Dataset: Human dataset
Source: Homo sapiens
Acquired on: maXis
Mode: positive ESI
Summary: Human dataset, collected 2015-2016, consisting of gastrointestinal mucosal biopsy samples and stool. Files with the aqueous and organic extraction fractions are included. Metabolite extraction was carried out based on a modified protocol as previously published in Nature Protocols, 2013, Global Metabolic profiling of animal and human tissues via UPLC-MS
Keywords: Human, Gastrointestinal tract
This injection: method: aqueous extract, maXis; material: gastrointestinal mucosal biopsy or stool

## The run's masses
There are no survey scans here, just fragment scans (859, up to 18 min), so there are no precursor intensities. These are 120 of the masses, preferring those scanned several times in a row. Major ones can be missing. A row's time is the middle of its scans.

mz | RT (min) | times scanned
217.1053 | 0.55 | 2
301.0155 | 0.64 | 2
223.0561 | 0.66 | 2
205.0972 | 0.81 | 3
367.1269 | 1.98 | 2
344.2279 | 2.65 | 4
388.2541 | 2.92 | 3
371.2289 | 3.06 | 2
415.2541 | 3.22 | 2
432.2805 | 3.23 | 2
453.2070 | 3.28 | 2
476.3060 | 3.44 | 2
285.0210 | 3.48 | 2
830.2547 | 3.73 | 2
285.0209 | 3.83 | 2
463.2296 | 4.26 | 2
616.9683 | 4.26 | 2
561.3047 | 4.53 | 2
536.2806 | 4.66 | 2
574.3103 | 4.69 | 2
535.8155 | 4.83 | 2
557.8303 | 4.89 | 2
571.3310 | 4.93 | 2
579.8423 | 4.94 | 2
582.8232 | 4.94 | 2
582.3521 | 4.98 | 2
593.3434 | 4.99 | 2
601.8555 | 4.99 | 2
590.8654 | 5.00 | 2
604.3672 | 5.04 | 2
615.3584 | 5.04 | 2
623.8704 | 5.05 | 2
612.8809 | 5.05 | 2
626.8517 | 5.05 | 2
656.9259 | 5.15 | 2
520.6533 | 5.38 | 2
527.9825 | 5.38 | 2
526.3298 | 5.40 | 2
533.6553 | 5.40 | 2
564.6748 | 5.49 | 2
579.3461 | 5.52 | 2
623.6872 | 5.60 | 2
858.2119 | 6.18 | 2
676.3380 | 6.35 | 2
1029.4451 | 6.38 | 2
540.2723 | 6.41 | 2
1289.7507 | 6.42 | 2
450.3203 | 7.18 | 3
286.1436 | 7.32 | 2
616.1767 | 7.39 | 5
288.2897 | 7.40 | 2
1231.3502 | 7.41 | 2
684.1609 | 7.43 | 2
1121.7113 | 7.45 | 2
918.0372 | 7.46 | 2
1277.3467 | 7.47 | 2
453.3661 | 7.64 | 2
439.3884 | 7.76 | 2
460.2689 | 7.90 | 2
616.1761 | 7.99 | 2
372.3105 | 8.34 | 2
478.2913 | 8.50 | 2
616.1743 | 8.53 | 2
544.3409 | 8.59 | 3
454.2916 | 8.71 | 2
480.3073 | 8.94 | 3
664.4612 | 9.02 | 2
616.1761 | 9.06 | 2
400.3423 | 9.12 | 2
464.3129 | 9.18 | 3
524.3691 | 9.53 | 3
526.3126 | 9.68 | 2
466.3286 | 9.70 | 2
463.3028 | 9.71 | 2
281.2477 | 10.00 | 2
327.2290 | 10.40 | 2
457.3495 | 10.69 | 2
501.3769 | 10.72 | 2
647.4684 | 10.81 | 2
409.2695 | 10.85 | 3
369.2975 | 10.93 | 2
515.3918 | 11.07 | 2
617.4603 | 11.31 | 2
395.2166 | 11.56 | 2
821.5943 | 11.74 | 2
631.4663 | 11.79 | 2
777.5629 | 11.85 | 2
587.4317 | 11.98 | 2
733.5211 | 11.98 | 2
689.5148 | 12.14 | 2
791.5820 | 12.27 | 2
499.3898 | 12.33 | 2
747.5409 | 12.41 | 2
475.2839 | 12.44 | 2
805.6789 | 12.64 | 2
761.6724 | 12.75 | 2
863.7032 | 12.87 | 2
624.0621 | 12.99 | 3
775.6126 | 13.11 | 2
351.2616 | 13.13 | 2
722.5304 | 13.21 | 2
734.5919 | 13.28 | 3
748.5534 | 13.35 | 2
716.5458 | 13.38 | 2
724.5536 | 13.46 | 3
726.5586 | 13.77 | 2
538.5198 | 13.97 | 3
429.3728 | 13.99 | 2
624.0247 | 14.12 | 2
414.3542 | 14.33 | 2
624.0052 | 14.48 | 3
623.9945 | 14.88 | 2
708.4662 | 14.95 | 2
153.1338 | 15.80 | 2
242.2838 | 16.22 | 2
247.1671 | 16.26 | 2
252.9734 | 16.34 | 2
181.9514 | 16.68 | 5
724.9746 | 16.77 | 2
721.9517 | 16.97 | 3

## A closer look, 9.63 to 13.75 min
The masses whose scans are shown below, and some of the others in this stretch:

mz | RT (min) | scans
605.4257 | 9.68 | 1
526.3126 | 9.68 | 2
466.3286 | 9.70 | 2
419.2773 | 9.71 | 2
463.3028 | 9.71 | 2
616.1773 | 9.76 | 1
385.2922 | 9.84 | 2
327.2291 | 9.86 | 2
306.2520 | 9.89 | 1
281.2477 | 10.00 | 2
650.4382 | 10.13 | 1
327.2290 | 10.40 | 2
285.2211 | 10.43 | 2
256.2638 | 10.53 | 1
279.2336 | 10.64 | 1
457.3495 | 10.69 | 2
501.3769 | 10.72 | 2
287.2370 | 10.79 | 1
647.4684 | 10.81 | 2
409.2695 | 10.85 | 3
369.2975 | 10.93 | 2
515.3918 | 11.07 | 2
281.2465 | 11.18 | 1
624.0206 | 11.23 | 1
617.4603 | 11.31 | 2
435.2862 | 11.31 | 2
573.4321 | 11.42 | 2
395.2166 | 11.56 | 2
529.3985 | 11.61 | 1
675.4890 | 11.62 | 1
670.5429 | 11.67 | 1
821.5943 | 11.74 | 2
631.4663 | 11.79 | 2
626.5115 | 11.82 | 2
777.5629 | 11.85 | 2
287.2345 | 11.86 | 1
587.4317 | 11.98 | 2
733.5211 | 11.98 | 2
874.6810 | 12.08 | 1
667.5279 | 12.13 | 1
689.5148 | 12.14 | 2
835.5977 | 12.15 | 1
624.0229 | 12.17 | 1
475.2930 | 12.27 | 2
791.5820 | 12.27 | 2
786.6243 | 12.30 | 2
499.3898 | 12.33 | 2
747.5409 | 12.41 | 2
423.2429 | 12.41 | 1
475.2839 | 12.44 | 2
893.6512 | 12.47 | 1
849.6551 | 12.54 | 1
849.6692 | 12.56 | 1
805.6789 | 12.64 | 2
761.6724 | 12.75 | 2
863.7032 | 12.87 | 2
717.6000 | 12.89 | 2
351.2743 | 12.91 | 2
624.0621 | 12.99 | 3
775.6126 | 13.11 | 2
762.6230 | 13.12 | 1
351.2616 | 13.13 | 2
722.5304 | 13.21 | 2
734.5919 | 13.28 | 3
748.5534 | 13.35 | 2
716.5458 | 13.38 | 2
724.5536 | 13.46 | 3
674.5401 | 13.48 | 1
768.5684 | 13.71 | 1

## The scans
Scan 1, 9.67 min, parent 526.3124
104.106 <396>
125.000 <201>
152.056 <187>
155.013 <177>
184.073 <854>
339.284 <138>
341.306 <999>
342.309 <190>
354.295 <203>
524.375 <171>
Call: A weak lead: LPS 18:0, C24H48NO9P, [M+H]+. (p = 0.58).
Peak assignments:
341.306 C21H41O3+
184.073 C5H15NO4P+
152.056 C4H10NO5+
125.000 C2H6O4P+
104.106 C5H14NO+

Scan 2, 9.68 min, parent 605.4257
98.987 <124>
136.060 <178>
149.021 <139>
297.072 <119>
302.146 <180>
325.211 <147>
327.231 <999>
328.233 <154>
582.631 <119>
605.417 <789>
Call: [M+Na]+ of C30H62O10; a weak lead is Polidocanol, CCCCCCCCCCCCOCCOCCOCCOCCOCCOCCOCCOCCOCCO or something close to it. A better scan would help confirm this. (p = 0.64).
Candidates for C30H62O10 [M+Na]+, with the chance of each:
Polidocanol, CCCCCCCCCCCCOCCOCCOCCOCCOCCOCCOCCOCCOCCO: 37%
none of these: 63%

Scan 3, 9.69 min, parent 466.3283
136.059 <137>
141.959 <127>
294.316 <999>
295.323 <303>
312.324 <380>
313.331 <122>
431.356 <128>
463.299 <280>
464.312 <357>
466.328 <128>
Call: A weak lead: LPE O-18:1, C23H48NO6P, [M+H]+. (p = 0.58).
Peak assignments:
466.328 C23H49NO6P+ (precursor)
312.324 C20H42NO+
294.316 C20H40N+

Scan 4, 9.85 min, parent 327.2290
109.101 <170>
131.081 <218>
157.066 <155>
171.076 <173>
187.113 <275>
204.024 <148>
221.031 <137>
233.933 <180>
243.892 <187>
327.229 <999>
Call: Best ion formula, uncertain: C20H32NaO2+. Another ion of the same compound would help confirm this. Some main peaks are unassigned, so the spectrum may be mixed.

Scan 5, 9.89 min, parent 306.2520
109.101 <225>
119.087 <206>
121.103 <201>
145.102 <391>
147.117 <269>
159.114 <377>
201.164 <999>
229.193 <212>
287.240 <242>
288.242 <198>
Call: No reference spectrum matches. No confident formula. Mass differences fit H2O to 288.242. Fragments with one fitting formula: 147.117 C11H15+, 109.101 C8H13+.

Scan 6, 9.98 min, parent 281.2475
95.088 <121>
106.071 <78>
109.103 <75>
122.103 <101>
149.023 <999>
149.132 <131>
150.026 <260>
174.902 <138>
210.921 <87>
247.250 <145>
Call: Best ion formula, uncertain: C18H33O2+. Some main peaks are unassigned, so the spectrum may be mixed.

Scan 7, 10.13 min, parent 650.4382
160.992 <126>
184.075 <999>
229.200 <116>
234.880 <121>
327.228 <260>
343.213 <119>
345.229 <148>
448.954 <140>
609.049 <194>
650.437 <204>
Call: Probably PC 25:1;O, C33H64NO9P, as [M+H]+. (p = 0.74).
Peak assignments:
650.437 C33H65NO9P+ (precursor)
184.075 C12H10NO+

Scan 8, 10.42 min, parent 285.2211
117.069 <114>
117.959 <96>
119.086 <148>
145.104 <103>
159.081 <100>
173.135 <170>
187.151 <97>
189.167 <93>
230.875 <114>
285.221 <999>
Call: Best ion formula, uncertain: C20H29O+.

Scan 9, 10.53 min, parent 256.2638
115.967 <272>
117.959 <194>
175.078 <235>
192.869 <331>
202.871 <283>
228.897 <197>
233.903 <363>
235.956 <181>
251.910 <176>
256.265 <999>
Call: Best ion formula, uncertain: C16H34NO+. A better scan would help confirm this. Some main peaks are unassigned, so the spectrum may be mixed.

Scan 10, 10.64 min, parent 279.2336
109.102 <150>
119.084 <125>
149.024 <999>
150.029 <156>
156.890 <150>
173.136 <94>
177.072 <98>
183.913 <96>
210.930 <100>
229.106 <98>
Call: Composition C18H31O2+; not identified further. A better scan would help confirm this. Some main peaks are unassigned, so the spectrum may be mixed.

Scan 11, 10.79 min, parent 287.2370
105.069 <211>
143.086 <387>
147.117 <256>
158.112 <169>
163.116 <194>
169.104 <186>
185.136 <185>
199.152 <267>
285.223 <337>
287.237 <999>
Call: Composition C20H31O+; not identified further.

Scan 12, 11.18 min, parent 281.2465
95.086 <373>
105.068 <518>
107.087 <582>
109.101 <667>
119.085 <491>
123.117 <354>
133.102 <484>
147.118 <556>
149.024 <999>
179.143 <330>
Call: Composition C18H33O2+; not identified further. Some main peaks are unassigned, so the spectrum may be mixed.

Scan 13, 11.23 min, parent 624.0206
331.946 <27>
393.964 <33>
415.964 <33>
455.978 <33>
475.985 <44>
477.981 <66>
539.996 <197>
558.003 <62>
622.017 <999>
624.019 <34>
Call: Likely inorganic or metal-containing ion. (p = 0.80)

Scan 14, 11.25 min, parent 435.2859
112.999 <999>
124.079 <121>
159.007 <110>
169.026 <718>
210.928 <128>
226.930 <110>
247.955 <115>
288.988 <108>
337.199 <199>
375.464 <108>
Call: Best ion formula, uncertain: C22H44O6P+. A better scan would help confirm this.

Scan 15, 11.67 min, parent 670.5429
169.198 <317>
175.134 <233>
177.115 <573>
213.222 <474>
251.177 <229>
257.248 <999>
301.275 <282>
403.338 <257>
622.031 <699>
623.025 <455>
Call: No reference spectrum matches. No confident formula.

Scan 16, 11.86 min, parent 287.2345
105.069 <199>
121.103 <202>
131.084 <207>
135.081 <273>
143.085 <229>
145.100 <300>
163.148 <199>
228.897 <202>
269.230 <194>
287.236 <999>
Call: Best ion formula, uncertain: C20H31O+.

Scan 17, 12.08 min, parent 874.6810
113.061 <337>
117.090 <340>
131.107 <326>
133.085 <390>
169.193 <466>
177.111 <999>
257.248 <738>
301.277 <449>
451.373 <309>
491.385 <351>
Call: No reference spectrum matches. No confident formula. Fragments with one fitting formula: 169.193 C12H25+, 131.107 C7H15O2+, 113.061 C6H9O2+.

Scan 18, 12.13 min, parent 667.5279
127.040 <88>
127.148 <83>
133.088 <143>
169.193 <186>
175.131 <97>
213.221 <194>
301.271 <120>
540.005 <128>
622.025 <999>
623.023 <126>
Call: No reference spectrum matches. No confident formula. Fragments with one fitting formula: 127.148 C9H19+.

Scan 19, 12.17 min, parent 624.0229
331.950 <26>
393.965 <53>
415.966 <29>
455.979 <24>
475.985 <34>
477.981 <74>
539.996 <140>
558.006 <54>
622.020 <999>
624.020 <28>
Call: Likely inorganic or metal-containing ion. A better scan would help confirm this. (p = 0.74)

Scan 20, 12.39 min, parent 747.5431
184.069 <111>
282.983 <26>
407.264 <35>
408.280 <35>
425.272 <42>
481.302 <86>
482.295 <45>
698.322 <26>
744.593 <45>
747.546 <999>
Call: Best ion formula, uncertain: C43H76N2O6P+.

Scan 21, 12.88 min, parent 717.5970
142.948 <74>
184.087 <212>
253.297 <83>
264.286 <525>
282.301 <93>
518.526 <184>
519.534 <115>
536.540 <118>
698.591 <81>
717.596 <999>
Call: Best ion formula, uncertain: C40H81N2O8+. Another ion of the same compound would help confirm this.

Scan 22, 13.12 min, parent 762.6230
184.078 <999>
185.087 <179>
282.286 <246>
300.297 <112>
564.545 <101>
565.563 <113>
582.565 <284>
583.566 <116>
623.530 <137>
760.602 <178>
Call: Best ion formula, uncertain: C46H84NO7+. Some main peaks are unassigned, so the spectrum may be mixed.

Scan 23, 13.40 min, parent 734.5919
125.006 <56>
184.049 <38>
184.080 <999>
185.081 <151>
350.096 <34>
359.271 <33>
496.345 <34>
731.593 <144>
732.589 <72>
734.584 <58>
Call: Best ion formula, uncertain: C44H80NO7+. (p = 0.53).
Peak assignments:
734.584 C44H80NO7+ (precursor)
184.080 C5H14NO6+

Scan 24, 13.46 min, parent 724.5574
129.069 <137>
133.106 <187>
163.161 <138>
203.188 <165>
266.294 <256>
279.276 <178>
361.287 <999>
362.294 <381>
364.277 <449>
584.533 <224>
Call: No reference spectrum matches. No confident formula.

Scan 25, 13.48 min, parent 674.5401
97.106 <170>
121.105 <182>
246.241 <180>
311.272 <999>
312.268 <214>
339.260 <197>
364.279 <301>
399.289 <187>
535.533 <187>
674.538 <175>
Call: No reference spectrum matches. No confident formula.

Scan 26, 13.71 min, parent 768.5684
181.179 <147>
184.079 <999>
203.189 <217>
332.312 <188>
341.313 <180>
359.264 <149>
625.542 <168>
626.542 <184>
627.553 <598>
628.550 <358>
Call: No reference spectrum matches. No confident formula. Mass differences fit C2H8NO4P to 627.553.

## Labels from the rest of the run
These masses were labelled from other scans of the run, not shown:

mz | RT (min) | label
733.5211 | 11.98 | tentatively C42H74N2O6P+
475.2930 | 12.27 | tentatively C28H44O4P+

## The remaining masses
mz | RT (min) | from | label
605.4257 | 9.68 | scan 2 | tentatively Polidocanol or an isomer, C30H62O10 [M+Na]+, usually a lab contaminant
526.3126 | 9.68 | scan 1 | tentatively LPS 18:0, C24H48NO9P [M+H]+
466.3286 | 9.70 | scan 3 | tentatively LPE O-18:1, C23H48NO6P [M+H]+
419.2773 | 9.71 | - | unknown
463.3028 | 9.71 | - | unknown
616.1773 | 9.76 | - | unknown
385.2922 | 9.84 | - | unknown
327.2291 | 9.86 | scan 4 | tentatively C20H32NaO2+ (the spectrum may be mixed)
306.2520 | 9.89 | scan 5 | unknown
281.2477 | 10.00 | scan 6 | tentatively C18H33O2+ (the spectrum may be mixed)
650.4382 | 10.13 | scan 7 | likely PC 25:1;O, C33H64NO9P [M+H]+
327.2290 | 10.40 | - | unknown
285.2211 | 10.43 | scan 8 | tentatively C20H29O+
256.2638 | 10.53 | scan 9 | tentatively C16H34NO+ (the spectrum may be mixed)
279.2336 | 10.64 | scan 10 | probably C18H31O2+ (the spectrum may be mixed)
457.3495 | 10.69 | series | likely a PEG-type polymer or detergent, in a series with steps of C2H4O
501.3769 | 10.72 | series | likely a PEG-type polymer or detergent, in a series with steps of C2H4O
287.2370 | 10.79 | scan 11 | probably C20H31O+
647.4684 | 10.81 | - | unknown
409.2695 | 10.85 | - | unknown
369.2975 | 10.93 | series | likely a PEG-type polymer or detergent, in a series with steps of C2H4O
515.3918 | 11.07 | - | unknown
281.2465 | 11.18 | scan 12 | probably C18H33O2+ (the spectrum may be mixed)
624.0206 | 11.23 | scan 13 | probably an inorganic or metal-containing ion
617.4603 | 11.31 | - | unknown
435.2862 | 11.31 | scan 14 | tentatively C22H44O6P+
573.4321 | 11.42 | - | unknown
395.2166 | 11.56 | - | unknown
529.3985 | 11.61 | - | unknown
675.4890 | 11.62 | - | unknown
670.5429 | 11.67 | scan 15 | unknown
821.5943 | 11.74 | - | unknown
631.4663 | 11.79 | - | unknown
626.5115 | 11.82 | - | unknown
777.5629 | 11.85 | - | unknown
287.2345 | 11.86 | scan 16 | tentatively C20H31O+
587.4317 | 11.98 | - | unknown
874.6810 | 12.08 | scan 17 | unknown
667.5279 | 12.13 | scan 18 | unknown
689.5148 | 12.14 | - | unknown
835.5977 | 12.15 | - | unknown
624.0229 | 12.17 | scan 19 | probably an inorganic or metal-containing ion
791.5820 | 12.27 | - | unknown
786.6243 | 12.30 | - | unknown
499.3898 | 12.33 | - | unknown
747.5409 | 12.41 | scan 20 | tentatively C43H76N2O6P+
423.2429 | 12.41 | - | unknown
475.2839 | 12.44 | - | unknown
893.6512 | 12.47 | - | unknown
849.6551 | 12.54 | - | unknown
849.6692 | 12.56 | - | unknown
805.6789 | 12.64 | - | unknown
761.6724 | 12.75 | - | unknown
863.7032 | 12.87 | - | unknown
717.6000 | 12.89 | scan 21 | tentatively C40H81N2O8+
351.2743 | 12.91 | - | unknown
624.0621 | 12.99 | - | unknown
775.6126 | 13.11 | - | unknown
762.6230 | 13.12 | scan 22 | tentatively C46H84NO7+ (the spectrum may be mixed)
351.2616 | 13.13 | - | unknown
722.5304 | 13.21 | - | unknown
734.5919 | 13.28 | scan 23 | tentatively C44H80NO7+
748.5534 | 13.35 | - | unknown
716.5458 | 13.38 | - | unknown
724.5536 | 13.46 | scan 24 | unknown
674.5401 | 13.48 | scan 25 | unknown
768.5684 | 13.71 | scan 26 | unknown